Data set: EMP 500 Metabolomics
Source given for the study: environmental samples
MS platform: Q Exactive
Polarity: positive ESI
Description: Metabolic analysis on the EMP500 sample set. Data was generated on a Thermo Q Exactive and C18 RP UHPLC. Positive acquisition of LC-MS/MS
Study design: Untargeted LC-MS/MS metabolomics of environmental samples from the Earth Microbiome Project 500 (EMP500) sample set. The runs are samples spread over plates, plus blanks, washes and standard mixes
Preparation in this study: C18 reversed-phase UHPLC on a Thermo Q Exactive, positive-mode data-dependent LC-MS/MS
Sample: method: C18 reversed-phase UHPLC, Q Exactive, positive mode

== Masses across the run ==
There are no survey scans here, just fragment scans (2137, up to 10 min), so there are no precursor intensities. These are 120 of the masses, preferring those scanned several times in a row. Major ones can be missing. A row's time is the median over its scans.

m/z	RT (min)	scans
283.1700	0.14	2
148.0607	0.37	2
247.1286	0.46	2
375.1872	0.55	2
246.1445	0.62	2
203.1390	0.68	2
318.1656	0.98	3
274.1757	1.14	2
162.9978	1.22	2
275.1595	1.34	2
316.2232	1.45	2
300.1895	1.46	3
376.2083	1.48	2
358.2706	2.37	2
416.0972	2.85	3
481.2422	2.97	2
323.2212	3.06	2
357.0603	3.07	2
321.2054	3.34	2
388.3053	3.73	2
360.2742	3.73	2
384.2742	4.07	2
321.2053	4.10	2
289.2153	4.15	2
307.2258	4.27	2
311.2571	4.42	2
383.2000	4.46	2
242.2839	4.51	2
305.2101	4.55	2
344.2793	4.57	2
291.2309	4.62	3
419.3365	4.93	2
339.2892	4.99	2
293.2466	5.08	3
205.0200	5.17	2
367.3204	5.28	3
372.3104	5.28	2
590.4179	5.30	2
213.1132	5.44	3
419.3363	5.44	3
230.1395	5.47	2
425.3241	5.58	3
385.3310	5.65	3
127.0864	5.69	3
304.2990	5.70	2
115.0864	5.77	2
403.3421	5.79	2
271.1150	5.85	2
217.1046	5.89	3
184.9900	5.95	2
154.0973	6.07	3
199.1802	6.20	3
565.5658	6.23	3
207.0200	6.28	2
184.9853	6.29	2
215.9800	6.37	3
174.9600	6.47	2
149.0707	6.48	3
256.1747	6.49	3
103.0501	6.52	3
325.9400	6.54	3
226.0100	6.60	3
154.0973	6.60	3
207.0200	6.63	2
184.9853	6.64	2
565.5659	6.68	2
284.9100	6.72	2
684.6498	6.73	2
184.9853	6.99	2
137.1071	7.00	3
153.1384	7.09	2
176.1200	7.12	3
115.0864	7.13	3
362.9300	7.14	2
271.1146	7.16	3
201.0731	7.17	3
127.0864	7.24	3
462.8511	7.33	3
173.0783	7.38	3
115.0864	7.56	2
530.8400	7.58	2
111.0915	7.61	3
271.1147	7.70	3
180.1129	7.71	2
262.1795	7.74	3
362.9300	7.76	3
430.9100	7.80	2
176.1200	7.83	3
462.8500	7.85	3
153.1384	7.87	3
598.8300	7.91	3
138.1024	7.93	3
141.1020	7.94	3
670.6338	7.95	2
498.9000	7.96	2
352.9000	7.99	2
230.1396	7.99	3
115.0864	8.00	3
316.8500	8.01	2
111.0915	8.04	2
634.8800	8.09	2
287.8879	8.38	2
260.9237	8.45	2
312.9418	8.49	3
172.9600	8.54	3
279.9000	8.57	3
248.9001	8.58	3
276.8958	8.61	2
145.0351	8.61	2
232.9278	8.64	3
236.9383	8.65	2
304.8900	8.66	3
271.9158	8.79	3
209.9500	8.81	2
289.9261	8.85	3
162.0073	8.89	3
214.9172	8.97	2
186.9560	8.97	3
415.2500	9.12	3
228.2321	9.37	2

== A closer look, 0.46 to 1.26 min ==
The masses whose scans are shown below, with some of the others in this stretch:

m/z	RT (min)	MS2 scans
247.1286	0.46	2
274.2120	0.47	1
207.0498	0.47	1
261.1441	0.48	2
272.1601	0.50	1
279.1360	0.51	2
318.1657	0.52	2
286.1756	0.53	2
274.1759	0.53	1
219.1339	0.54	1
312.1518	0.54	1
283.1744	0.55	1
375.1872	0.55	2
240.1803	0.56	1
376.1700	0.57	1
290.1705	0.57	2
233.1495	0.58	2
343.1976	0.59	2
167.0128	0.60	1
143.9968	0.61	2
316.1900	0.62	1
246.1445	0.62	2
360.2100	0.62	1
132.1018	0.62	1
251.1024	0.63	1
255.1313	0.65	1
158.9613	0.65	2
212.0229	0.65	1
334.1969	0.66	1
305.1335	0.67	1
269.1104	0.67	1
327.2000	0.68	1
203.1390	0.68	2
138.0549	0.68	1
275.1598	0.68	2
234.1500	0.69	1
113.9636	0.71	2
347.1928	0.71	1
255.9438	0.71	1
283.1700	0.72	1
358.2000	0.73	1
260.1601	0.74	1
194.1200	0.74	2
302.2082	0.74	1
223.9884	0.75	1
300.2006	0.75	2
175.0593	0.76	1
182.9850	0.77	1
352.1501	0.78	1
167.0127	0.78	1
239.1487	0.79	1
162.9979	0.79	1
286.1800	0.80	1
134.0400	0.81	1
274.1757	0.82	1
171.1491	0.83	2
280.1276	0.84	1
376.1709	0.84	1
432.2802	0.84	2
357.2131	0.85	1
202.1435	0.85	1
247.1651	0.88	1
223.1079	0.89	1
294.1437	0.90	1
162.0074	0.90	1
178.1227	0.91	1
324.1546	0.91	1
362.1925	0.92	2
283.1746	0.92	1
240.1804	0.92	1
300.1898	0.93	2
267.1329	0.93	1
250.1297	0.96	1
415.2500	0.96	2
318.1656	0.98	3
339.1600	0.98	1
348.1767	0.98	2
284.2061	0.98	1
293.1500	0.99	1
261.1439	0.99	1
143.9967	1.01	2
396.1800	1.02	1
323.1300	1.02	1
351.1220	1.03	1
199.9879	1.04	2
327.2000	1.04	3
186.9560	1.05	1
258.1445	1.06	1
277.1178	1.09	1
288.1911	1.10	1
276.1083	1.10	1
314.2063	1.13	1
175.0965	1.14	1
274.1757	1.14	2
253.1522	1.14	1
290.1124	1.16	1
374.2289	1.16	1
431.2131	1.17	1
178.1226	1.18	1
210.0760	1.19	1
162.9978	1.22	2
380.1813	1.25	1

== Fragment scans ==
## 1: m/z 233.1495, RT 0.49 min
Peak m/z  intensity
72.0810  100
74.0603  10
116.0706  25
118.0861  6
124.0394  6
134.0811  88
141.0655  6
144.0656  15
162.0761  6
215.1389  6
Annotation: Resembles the [M+H]+ spectrum of Val-Glu (CC(C)C(N)C(=O)NC(CCC(=O)O)C(=O)O, m/z 247.1288); the precursor differs by +H2 -O. That gives C10H20N2O4 ([M+H]+). Probably a carbonyl reduced to CH2; the site is not known. The link is tentative.
Annotated peaks:
- 134.0811 C5H12NO3+ loss of C5H9NO
- 116.0706 C5H10NO2+
- 72.0810 C4H10N+

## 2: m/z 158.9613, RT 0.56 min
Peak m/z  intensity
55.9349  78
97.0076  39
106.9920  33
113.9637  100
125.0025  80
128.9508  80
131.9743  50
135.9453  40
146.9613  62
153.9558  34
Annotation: Reads as salt cluster ion.

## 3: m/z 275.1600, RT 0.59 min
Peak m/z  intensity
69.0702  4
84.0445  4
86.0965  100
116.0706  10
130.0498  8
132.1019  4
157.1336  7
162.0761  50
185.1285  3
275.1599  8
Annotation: Likely formula C12H22N2O5 ([M+H]+, ion C12H23N2O5+). Likely class: Carboxylic acids and derivatives.
Annotated peaks:
- 275.1599 C12H23N2O5+ precursor
- 162.0761 C6H12NO4+
- 157.1336 C8H17N2O+
- 132.1019 C6H14NO2+
- 130.0498 C5H8NO3+
- 116.0706 C5H10NO2+
- 86.0965 C5H12N+
- 69.0702 C5H9+

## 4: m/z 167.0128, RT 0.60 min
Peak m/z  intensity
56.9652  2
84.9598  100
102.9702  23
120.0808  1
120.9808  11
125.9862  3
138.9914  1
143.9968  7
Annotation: Reads as inorganic or metal-containing ion.

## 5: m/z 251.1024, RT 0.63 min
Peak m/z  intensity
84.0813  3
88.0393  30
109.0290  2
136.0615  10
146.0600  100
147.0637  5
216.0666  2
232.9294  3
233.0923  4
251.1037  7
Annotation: Likely formula C12H14N2O4 ([M+H]+, ion C12H15N2O4+).
Annotated peaks:
- 251.1037 C12H15N2O4+ precursor
- 233.0923 C12H13N2O3+ loss of H2O
- 146.0600 C9H8NO+
- 88.0393 C3H6NO2+
Possible structures for C12H14N2O4 [M+H]+ (probability):
- 0.10 COC(=O)C(N)CC1(O)C(=O)Nc2ccccc21 (in silico)
- 0.90 none of these

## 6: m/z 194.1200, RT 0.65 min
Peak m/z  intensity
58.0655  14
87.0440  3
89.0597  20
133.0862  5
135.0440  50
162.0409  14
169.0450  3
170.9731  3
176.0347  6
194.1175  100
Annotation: Likely formula C11H15NO2 ([M+H]+, ion C11H16NO2+).
Annotated peaks:
- 194.1175 C11H16NO2+ precursor
- 135.0440 C8H7O2+ loss of C3H9N
- 87.0440 C4H7O2+
- 58.0655 C3H8N+
Possible structures for C11H15NO2 [M+H]+ (probability):
- 0.20 Butyl 4-aminobenzoate, CCCCOC(=O)c1ccc(N)cc1
- 0.04 pentyl pyridine-4-carboxylate, CCCCCOC(=O)c1ccncc1
- 0.76 none of these

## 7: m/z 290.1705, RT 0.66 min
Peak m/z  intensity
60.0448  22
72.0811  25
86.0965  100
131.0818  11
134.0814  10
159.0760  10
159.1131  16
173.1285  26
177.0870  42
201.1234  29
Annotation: Likely formula C12H23N3O5 ([M+H]+, ion C12H24N3O5+). Likely class: Polypeptides.
Annotated peaks:
- 201.1234 C9H17N2O3+ loss of C3H7NO2
- 177.0870 C6H13N2O4+
- 173.1285 C8H17N2O2+
- 159.1131 C7H15N2O2+
- 159.0760 C6H11N2O3+
- 134.0814 C5H12NO3+
- 131.0818 C5H11N2O2+
- 86.0965 C5H12N+
- 72.0811 C4H10N+
- 60.0448 C2H6NO+
Possible structures for C12H23N3O5 [M+H]+ (probability):
- 0.46 Ile-Ser-Ala, CCC(C)C(N)C(=O)NC(CO)C(=O)NC(C)C(=O)O
- 0.09 Leu-Ser-Ala, CC(C)CC(N)C(=O)NC(CO)C(=O)NC(C)C(=O)O
- 0.45 none of these

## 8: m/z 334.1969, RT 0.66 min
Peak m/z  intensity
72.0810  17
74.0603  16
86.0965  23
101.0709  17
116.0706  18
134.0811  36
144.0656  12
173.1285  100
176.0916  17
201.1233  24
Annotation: Likely formula C14H27N3O6 ([M+H]+, ion C14H28N3O6+).
Annotated peaks:
- 201.1233 C9H17N2O3+
- 176.0916 C7H14NO4+
- 173.1285 C8H17N2O2+
- 144.0656 C6H10NO3+
- 134.0811 C5H12NO3+
- 116.0706 C5H10NO2+
- 101.0709 C4H9N2O+
- 86.0965 C5H12N+
- 74.0603 C3H8NO+
- 72.0810 C4H10N+

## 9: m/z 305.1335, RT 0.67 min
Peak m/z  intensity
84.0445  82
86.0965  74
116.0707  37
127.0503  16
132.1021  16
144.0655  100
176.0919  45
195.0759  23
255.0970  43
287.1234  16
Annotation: Likely formula C12H20N2O7 ([M+H]+, ion C12H21N2O7+). Likely class: Carboxylic acids and derivatives.
Annotated peaks:
- 287.1234 C12H19N2O6+ loss of H2O
- 255.0970 C11H15N2O5+
- 195.0759 C9H11N2O3+
- 176.0919 C7H14NO4+
- 144.0655 C6H10NO3+
- 132.1021 C6H14NO2+
- 127.0503 C5H7N2O2+
- 116.0707 C5H10NO2+
- 86.0965 C5H12N+
- 84.0445 C4H6NO+
Possible structures for C12H20N2O7 [M+H]+ (probability):
- 0.14 2-[[(1S)-1-carboxypentyl]carbamoylamino]pentanedioic acid, CCCCC(NC(=O)NC(CCC(=O)O)C(=O)O)C(=O)O
- 0.04 CC(C)CC(NC(=O)NC(CCC(=O)O)C(=O)O)C(=O)O
- 0.82 none of these

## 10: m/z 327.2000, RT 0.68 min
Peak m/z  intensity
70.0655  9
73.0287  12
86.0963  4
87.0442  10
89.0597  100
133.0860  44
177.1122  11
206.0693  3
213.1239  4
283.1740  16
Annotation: Likely heptaethylene glycol, OCCOCCOCCOCCOCCOCCOCCO (C14H30O8, [M+H]+). Likely class: Organooxygen compounds.
Annotated peaks:
- 283.1740 C12H27O7+ loss of C2H4O
- 177.1122 C8H17O4+ from *CCOCCOCCOCCO
- 133.0860 C6H13O3+ from *CCOCCOCCO
- 89.0597 C4H9O2+ from *CCOCCO
- 87.0442 C4H7O2+
- 73.0287 C3H5O2+
Possible structures for C14H30O8 [M+H]+ (probability):
- 0.73 heptaethylene glycol, OCCOCCOCCOCCOCCOCCOCCO
- 0.27 none of these

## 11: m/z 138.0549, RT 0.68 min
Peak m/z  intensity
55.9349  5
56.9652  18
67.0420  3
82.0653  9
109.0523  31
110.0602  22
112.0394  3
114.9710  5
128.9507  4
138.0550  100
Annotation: Composition C7H8NO2+; not identified further.
Annotated peaks:
- 138.0550 C7H8NO2+ precursor
- 112.0394 C5H6NO2+ loss of C2H2
- 110.0602 C6H8NO+ loss of CO
- 109.0523 C6H7NO+•
- 82.0653 C5H8N+ loss of C2O2

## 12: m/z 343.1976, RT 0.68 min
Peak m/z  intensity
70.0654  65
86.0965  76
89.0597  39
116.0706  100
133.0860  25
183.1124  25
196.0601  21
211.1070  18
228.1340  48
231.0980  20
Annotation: Likely formula C15H26N4O5 ([M+H]+, ion C15H27N4O5+).
Annotated peaks:
- 231.0980 C9H15N2O5+
- 228.1340 C10H18N3O3+
- 211.1070 C10H15N2O3+
- 196.0601 C9H10NO4+
- 183.1124 C9H15N2O2+
- 133.0860 C6H13O3+
- 116.0706 C5H10NO2+
- 89.0597 C4H9O2+
- 86.0965 C5H12N+
- 70.0654 C4H8N+
Possible structures for C15H26N4O5 [M+H]+ (probability):
- 0.48 Leu-Asn-Pro, CC(C)CC(N)C(=O)NC(CC(N)=O)C(=O)N1CCCC1C(=O)O
- 0.03 Ile-Asn-Pro, CCC(C)C(N)C(=O)NC(CC(N)=O)C(=O)N1CCCC1C(=O)O
- 0.49 none of these

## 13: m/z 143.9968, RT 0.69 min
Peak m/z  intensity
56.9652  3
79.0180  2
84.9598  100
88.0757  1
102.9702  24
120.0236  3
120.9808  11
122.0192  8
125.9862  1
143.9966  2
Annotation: Reads as inorganic or metal-containing ion.

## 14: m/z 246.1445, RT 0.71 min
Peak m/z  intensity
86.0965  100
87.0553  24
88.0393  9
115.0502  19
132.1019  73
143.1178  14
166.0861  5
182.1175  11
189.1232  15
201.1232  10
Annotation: [M+H]+ of C10H19N3O4; a weak lead is Gly-Gly-Leu, CC(C)CC(NC(=O)CNC(=O)CN)C(=O)O or something close to it. Likely class: Carboxylic acids and derivatives.
Annotated peaks:
- 201.1232 C9H17N2O3+ loss of CH3NO
- 189.1232 C8H17N2O3+ loss of C2H3NO
- 166.0861 C9H12NO2+
- 143.1178 C7H15N2O+
- 132.1019 C6H14NO2+
- 115.0502 C4H7N2O2+
- 88.0393 C3H6NO2+
- 87.0553 C3H7N2O+
- 86.0965 C5H12N+

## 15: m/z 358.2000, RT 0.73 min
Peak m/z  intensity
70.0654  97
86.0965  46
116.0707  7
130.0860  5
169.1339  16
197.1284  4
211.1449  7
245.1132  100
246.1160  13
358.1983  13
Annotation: Fragments with one fitting formula: 169.1339 C9H17N2O+, 116.0707 C5H10NO2+, 86.0965 C5H12N+, 70.0654 C4H8N+. Commonly read as 86.0965 (leucine or isoleucine immonium), 70.0654 (proline immonium), though other structures fit. Formula: undetermined. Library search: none.

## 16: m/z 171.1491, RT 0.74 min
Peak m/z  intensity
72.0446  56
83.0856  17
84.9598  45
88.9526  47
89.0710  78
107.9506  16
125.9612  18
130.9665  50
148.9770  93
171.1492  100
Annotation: Ion formula probably C9H19N2O+. Much of the strong signal is not assigned to this ion.

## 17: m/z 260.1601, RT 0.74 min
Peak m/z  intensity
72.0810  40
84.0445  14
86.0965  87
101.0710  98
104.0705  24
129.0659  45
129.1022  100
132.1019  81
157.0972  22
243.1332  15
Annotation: Likely formula C11H21N3O4 ([M+H]+, ion C11H22N3O4+). Likely class: Carboxylic acids and derivatives.
Annotated peaks:
- 243.1332 C11H19N2O4+ loss of NH3
- 157.0972 C7H13N2O2+
- 132.1019 C6H14NO2+
- 129.1022 C6H13N2O+
- 129.0659 C5H9N2O2+
- 104.0705 C4H10NO2+
- 101.0710 C4H9N2O+
- 86.0965 C5H12N+
- 84.0445 C4H6NO+
- 72.0810 C4H10N+

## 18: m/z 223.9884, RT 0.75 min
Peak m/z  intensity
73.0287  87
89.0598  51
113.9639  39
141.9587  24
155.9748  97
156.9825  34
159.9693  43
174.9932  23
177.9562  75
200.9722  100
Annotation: Reads as inorganic or metal-containing ion.

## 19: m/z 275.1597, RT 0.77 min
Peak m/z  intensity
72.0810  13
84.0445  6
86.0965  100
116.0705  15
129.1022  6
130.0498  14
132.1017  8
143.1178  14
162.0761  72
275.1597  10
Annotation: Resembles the [M+H]+ spectrum of Leu-Glu (CC(C)CC(N)C(=O)NC(CCC(=O)O)C(=O)O, m/z 261.1445); the precursor differs by +CH2. So [M+H]+ of C12H22N2O5. Most simply one more CH2 (methylated form or homolog), position undetermined. Treat the relationship as a lead only.
Annotated peaks:
- 275.1597 C12H23N2O5+ precursor
- 162.0761 C6H12NO4+
- 143.1178 C7H15N2O+
- 132.1017 C6H14NO2+
- 130.0498 C5H8NO3+
- 129.1022 C6H13N2O+
- 116.0705 C5H10NO2+
- 86.0965 C5H12N+
- 84.0445 C4H6NO+
- 72.0810 C4H10N+

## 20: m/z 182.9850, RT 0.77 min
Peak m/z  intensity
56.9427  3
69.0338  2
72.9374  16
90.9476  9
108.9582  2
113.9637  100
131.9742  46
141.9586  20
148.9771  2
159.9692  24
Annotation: Reads as inorganic or metal-containing ion.

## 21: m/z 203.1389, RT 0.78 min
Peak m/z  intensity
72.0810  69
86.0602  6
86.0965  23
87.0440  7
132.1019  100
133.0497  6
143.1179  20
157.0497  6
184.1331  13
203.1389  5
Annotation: Likely formula C9H18N2O3 ([M+H]+, ion C9H19N2O3+). Likely class: Carboxylic acids and derivatives.
Annotated peaks:
- 203.1389 C9H19N2O3+ precursor
- 143.1179 C7H15N2O+ loss of C2H4O2
- 132.1019 C6H14NO2+ loss of C3H5NO
- 87.0440 C4H7O2+
- 86.0965 C5H12N+
- 86.0602 C4H8NO+
- 72.0810 C4H10N+
Possible structures for C9H18N2O3 [M+H]+ (probability):
- 0.15 COC(=O)C(NC(=O)C(C)N)C(C)C (in silico)
- 0.85 none of these

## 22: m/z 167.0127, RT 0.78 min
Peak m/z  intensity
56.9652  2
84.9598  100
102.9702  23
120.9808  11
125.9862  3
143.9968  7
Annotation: Reads as inorganic or metal-containing ion.

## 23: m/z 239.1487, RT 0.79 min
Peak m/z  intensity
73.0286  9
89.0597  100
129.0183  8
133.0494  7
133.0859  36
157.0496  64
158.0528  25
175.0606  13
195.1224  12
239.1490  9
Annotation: [M+H]+ of C10H22O6; best candidate, uncertain: pentaethylene glycol, OCCOCCOCCOCCOCCO. Likely class: Organooxygen compounds.
Annotated peaks:
- 239.1490 C10H23O6+ precursor
- 195.1224 C8H19O5+ loss of C2H4O
- 133.0859 C6H13O3+
- 89.0597 C4H9O2+
- 73.0286 C3H5O2+
Possible structures for C10H22O6 [M+H]+ (probability):
- 0.55 pentaethylene glycol, OCCOCCOCCOCCOCCO
- 0.45 none of these

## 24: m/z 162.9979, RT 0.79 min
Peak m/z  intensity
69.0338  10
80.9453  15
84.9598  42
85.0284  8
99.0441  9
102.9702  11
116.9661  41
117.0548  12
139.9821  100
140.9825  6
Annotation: Reads as inorganic or metal-containing ion. A better scan would help confirm this.

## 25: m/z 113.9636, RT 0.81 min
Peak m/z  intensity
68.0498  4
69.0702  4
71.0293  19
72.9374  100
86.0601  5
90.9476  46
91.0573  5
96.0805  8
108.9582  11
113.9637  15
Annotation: Reads as iron adduct ion (FeC2H4NO+).

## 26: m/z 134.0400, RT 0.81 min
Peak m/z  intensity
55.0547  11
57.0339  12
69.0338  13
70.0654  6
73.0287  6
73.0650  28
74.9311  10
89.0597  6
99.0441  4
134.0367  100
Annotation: Fragments with one fitting formula: 89.0597 C4H9O2+, 73.0650 C4H9O+, 73.0287 C3H5O2+, 57.0339 C3H5O+, 55.0547 C4H7+. Commonly read as 89.0597 (polyethylene glycol unit), though other structures fit. Formula: undetermined. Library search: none.

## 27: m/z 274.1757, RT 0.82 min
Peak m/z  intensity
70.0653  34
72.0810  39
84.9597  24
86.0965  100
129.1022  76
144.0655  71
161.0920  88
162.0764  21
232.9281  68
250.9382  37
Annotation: Likely formula C12H23N3O4 ([M+H]+, ion C12H24N3O4+).
Annotated peaks:
- 162.0764 C6H12NO4+
- 161.0920 C6H13N2O3+
- 144.0655 C6H10NO3+
- 129.1022 C6H13N2O+
- 86.0965 C5H12N+
- 72.0810 C4H10N+
- 70.0653 C4H8N+
Possible structures for C12H23N3O4 [M+H]+ (probability):
- 0.06 Ile-Ala-Ala, CCC(C)C(N)C(=O)NC(C)C(=O)NC(C)C(=O)O
- 0.04 Ala-Ala-Ile, CCC(C)C(NC(=O)C(C)NC(=O)C(C)N)C(=O)O
- 0.90 none of these

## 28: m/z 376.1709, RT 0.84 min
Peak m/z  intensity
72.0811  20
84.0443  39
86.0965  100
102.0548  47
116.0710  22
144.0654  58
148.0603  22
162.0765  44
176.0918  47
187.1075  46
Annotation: Likely formula C15H25N3O8 ([M+H]+, ion C15H26N3O8+).
Annotated peaks:
- 187.1075 C8H15N2O3+
- 176.0918 C7H14NO4+
- 162.0765 C6H12NO4+
- 148.0603 C5H10NO4+
- 144.0654 C6H10NO3+
- 116.0710 C5H10NO2+
- 102.0548 C4H8NO2+
- 86.0965 C5H12N+
- 84.0443 C4H6NO+
- 72.0811 C4H10N+

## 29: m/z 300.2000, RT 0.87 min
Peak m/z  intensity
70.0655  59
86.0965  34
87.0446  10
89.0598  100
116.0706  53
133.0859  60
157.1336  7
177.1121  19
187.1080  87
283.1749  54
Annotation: Composition C12H30NO7+; not identified further.
Annotated peaks:
- 283.1749 C12H27O7+ loss of NH3
- 133.0859 C6H13O3+
- 89.0598 C4H9O2+
- 87.0446 C4H7O2+

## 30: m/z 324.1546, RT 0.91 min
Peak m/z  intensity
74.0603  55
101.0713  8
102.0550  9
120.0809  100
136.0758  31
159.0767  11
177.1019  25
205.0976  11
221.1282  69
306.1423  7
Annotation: Likely formula C15H21N3O5 ([M+H]+, ion C15H22N3O5+).
Annotated peaks:
- 221.1282 C12H17N2O2+
- 205.0976 C11H13N2O2+
- 177.1019 C10H13N2O+
- 159.0767 C6H11N2O3+
- 136.0758 C8H10NO+
- 120.0809 C8H10N+
- 102.0550 C4H8NO2+
- 101.0713 C4H9N2O+
- 74.0603 C3H8NO+
Possible structures for C15H21N3O5 [M+H]+ (probability):
- 0.29 Thr-Phe-Gly, CC(O)C(N)C(=O)NC(Cc1ccccc1)C(=O)NCC(=O)O
- 0.10 Gly-Phe-Thr, CC(O)C(NC(=O)C(Cc1ccccc1)NC(=O)CN)C(=O)O
- 0.07 Thr-Gly-Phe, CC(O)C(N)C(=O)NCC(=O)NC(Cc1ccccc1)C(=O)O
- 0.05 Phe-Thr-Gly, CC(O)C(NC(=O)C(N)Cc1ccccc1)C(=O)NCC(=O)O
- 0.03 Phe-Gly-Thr, CC(O)C(NC(=O)CNC(=O)C(N)Cc1ccccc1)C(=O)O
- 0.46 none of these

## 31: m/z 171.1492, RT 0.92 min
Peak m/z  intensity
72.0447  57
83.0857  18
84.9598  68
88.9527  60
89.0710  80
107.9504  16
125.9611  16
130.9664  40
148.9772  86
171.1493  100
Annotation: Composition C9H19N2O+; not identified further. Possibly formed in the source. Much of the strong signal is not assigned to this ion.

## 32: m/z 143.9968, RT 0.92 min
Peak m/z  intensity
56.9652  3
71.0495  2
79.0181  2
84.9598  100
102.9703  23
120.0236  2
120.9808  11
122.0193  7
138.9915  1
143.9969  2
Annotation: Reads as inorganic or metal-containing ion.

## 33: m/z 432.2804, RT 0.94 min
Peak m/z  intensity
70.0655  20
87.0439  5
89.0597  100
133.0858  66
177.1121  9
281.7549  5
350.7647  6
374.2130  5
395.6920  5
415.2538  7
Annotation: Composition C18H42NO10+; not identified further. Likely class: Organooxygen compounds.
Annotated peaks:
- 415.2538 C18H39O10+ loss of NH3
- 177.1121 C8H17O4+
- 133.0858 C6H13O3+
- 89.0597 C4H9O2+
- 87.0439 C4H7O2+

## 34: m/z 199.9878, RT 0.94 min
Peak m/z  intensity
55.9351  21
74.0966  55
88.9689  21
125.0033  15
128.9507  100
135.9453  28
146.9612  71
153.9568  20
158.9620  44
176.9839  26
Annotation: Reads as inorganic or metal-containing ion.

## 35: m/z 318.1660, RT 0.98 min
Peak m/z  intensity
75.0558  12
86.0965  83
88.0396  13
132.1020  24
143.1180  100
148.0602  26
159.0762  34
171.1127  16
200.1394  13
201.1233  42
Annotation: Likely formula C13H23N3O6 ([M+H]+, ion C13H24N3O6+).
Annotated peaks:
- 201.1233 C9H17N2O3+
- 200.1394 C9H18N3O2+
- 171.1127 C8H15N2O2+
- 159.0762 C6H11N2O3+
- 148.0602 C5H10NO4+
- 143.1180 C7H15N2O+
- 132.1020 C6H14NO2+
- 88.0396 C3H6NO2+
- 86.0965 C5H12N+
- 75.0558 C2H7N2O+

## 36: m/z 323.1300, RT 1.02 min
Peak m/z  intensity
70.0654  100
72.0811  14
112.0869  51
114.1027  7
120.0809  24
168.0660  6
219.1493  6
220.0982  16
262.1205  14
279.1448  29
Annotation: Fragments with one fitting formula: 120.0809 C8H10N+, 72.0811 C4H10N+, 70.0654 C4H8N+. Commonly read as 120.0809 (phenylalanine immonium), 70.0654 (proline immonium), though other structures fit. Formula: undetermined. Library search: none.

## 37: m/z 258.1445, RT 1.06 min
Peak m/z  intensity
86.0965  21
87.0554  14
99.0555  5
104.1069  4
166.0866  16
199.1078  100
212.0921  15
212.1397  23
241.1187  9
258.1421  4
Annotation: Likely formula C11H19N3O4 ([M+H]+, ion C11H20N3O4+). Likely class: Carboxylic acids and derivatives.
Annotated peaks:
- 258.1421 C11H20N3O4+ precursor
- 241.1187 C11H17N2O4+ loss of NH3
- 212.1397 C10H18N3O2+ loss of CH2O2
- 212.0921 C10H14NO4+ loss of CH6N2
- 199.1078 C9H15N2O3+ loss of C2H5NO
- 166.0866 C9H12NO2+ loss of C2H8N2O2
- 104.1069 C5H14NO+
- 99.0555 C4H7N2O+
- 87.0554 C3H7N2O+
- 86.0965 C5H12N+

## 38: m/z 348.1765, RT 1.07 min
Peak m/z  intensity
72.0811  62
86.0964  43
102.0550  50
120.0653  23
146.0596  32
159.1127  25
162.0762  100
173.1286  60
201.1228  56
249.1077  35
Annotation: Ion formula probably C14H26N3O7+.
Annotated peaks:
- 249.1077 C9H17N2O6+ loss of C5H9NO
- 201.1228 C9H17N2O3+
- 173.1286 C8H17N2O2+
- 162.0762 C6H12NO4+
- 159.1127 C7H15N2O2+
- 146.0596 C9H8NO+
- 120.0653 C4H10NO3+
- 102.0550 C4H8NO2+
- 86.0964 C5H12N+
- 72.0811 C4H10N+
Possible structures for C14H25N3O7 [M+H]+ (probability):
- 0.05 Glu-Val-Thr, CC(C)C(NC(=O)C(N)CCC(=O)O)C(=O)NC(C(=O)O)C(C)O
- 0.04 Ser-Leu-Glu, CC(C)CC(NC(=O)C(N)CO)C(=O)NC(CCC(=O)O)C(=O)O
- 0.03 COC(=O)C(CCC(=O)O)NC(=O)C(CO)NC(=O)C(N)C(C)C (in silico)
- 0.03 Val-Glu-Thr, CC(C)C(N)C(=O)NC(CCC(=O)O)C(=O)NC(C(=O)O)C(C)O
- 0.85 none of these

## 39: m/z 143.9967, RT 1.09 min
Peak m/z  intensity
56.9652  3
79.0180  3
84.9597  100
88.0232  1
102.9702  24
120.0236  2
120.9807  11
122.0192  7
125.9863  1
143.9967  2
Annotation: Reads as inorganic or metal-containing ion.

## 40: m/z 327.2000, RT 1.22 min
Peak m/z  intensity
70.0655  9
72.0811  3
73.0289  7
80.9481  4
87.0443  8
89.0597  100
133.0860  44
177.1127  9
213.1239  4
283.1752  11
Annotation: Likely heptaethylene glycol, OCCOCCOCCOCCOCCOCCOCCO (C14H30O8, [M+H]+). Likely class: Organooxygen compounds.
Annotated peaks:
- 283.1752 C12H27O7+ loss of C2H4O
- 177.1127 C8H17O4+ from *CCOCCOCCOCCO
- 133.0860 C6H13O3+ from *CCOCCOCCO
- 89.0597 C4H9O2+ from *CCOCCO
- 87.0443 C4H7O2+
- 73.0289 C3H5O2+
Possible structures for C14H30O8 [M+H]+ (probability):
- 0.73 heptaethylene glycol, OCCOCCOCCOCCOCCOCCOCCO
- 0.27 none of these

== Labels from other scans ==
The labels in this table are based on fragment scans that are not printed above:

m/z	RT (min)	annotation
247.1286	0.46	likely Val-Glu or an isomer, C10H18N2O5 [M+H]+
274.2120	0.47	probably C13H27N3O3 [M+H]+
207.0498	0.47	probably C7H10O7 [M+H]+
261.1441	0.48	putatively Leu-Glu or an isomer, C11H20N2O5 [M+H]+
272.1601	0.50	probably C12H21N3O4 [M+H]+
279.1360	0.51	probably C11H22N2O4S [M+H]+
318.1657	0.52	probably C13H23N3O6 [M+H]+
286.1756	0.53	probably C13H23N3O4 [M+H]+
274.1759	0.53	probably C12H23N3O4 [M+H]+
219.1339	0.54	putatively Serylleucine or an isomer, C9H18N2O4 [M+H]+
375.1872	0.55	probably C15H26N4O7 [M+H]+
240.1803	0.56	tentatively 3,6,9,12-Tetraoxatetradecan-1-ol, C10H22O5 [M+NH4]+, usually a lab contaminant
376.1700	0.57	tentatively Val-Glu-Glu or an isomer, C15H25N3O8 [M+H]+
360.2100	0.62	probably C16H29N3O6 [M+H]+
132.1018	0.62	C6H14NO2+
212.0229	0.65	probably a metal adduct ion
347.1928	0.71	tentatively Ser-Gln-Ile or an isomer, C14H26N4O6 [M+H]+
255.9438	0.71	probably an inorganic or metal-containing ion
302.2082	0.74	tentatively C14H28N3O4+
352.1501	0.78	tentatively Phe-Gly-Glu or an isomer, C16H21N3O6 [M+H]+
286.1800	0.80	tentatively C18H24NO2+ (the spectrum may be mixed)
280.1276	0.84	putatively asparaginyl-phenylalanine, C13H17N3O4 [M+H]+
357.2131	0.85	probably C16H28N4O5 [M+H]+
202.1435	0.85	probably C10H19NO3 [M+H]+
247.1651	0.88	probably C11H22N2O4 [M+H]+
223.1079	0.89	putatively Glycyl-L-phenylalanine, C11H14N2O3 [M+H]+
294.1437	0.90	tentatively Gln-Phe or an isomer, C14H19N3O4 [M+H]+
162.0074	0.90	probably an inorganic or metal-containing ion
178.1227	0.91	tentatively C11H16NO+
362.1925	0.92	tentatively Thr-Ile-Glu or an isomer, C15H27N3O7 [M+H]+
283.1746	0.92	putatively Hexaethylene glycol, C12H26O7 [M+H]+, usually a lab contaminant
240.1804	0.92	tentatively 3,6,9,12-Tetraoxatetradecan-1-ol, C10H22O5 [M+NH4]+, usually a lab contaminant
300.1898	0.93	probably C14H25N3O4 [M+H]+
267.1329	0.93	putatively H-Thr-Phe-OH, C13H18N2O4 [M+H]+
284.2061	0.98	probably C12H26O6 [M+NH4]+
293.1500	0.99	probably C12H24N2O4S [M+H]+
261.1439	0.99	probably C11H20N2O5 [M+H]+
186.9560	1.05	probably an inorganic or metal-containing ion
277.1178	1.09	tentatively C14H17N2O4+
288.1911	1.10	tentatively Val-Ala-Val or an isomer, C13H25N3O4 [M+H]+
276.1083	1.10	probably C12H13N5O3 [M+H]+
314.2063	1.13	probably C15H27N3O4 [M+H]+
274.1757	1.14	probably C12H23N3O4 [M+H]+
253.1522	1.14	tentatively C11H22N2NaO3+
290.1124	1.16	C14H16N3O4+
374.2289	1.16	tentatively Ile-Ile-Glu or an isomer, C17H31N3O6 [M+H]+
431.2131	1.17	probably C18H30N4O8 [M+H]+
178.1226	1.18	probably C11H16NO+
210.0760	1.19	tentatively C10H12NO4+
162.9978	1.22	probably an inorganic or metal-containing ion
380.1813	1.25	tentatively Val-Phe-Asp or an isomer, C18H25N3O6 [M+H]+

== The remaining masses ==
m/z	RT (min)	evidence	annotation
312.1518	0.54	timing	probably [M+Na]+ of the molecule that gives 290.1705 (C12H23N3O5)
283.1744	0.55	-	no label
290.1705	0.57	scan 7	probably C12H23N3O5 [M+H]+
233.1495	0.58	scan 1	probably C10H20N2O4 [M+H]+
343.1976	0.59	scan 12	probably C15H26N4O5 [M+H]+
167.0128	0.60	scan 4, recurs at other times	probably an inorganic or metal-containing ion (perhaps background, or a peak's tail)
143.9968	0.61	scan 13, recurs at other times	probably an inorganic or metal-containing ion (perhaps background, or a peak's tail)
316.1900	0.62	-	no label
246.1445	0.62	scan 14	tentatively Gly-Gly-Leu or an isomer, C10H19N3O4 [M+H]+
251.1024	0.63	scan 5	probably C12H14N2O4 [M+H]+
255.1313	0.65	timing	probably [M+Na]+ of the molecule that gives 233.1495 (C10H20N2O4)
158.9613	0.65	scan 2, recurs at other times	probably a salt cluster ion (perhaps background, or a peak's tail)
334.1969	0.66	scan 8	probably C14H27N3O6 [M+H]+
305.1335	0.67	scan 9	probably C12H20N2O7 [M+H]+
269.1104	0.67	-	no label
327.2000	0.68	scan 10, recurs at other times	likely heptaethylene glycol, C14H30O8 [M+H]+, usually a lab contaminant (perhaps background, or a peak's tail)
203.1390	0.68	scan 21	probably C9H18N2O3 [M+H]+
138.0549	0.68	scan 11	C7H8NO2+
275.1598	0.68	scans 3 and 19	probably C12H22N2O5 [M+H]+
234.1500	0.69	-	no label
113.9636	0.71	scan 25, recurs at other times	probably an iron adduct ion (perhaps background, or a peak's tail)
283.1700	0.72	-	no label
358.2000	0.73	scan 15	no label
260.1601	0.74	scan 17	probably C11H21N3O4 [M+H]+
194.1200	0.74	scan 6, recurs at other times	probably C11H15NO2 [M+H]+ (perhaps background, or a peak's tail)
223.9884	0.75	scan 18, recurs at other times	probably an inorganic or metal-containing ion (perhaps background, or a peak's tail)
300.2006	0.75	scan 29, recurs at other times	C12H30NO7+ (perhaps background, or a peak's tail)
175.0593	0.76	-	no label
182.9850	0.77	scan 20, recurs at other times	probably an inorganic or metal-containing ion (perhaps background, or a peak's tail)
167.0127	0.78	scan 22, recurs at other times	probably an inorganic or metal-containing ion (perhaps background, or a peak's tail)
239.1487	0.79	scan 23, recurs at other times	tentatively pentaethylene glycol, C10H22O6 [M+H]+, usually a lab contaminant (perhaps background, or a peak's tail)
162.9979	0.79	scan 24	probably an inorganic or metal-containing ion
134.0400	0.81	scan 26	no label
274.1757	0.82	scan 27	probably C12H23N3O4 [M+H]+
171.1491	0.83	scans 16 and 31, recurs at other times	tentatively C9H19N2O+ (the spectrum may be mixed) (perhaps background, or a peak's tail)
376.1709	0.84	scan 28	probably C15H25N3O8 [M+H]+
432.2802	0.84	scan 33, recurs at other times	C18H42NO10+ (perhaps background, or a peak's tail)
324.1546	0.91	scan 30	probably C15H21N3O5 [M+H]+
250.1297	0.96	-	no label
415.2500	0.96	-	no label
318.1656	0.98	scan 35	probably C13H23N3O6 [M+H]+
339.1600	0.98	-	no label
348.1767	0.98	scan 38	tentatively C14H26N3O7+
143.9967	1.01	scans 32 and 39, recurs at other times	probably an inorganic or metal-containing ion (perhaps background, or a peak's tail)
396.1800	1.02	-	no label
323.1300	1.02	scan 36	no label
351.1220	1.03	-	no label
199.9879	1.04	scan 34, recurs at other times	probably an inorganic or metal-containing ion (perhaps background, or a peak's tail)
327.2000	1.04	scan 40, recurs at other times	likely heptaethylene glycol, C14H30O8 [M+H]+, usually a lab contaminant (perhaps background, or a peak's tail)
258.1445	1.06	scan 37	probably C11H19N3O4 [M+H]+
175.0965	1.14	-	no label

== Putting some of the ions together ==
- At 0.57 min, 2 masses probably come from one molecule, C12H23N3O5: 290.1705 [M+H]+ and 312.1518 [M+Na]+.
- At 0.58 min, 2 masses probably come from one molecule, C10H20N2O4: 233.1495 [M+H]+ and 255.1313 [M+Na]+.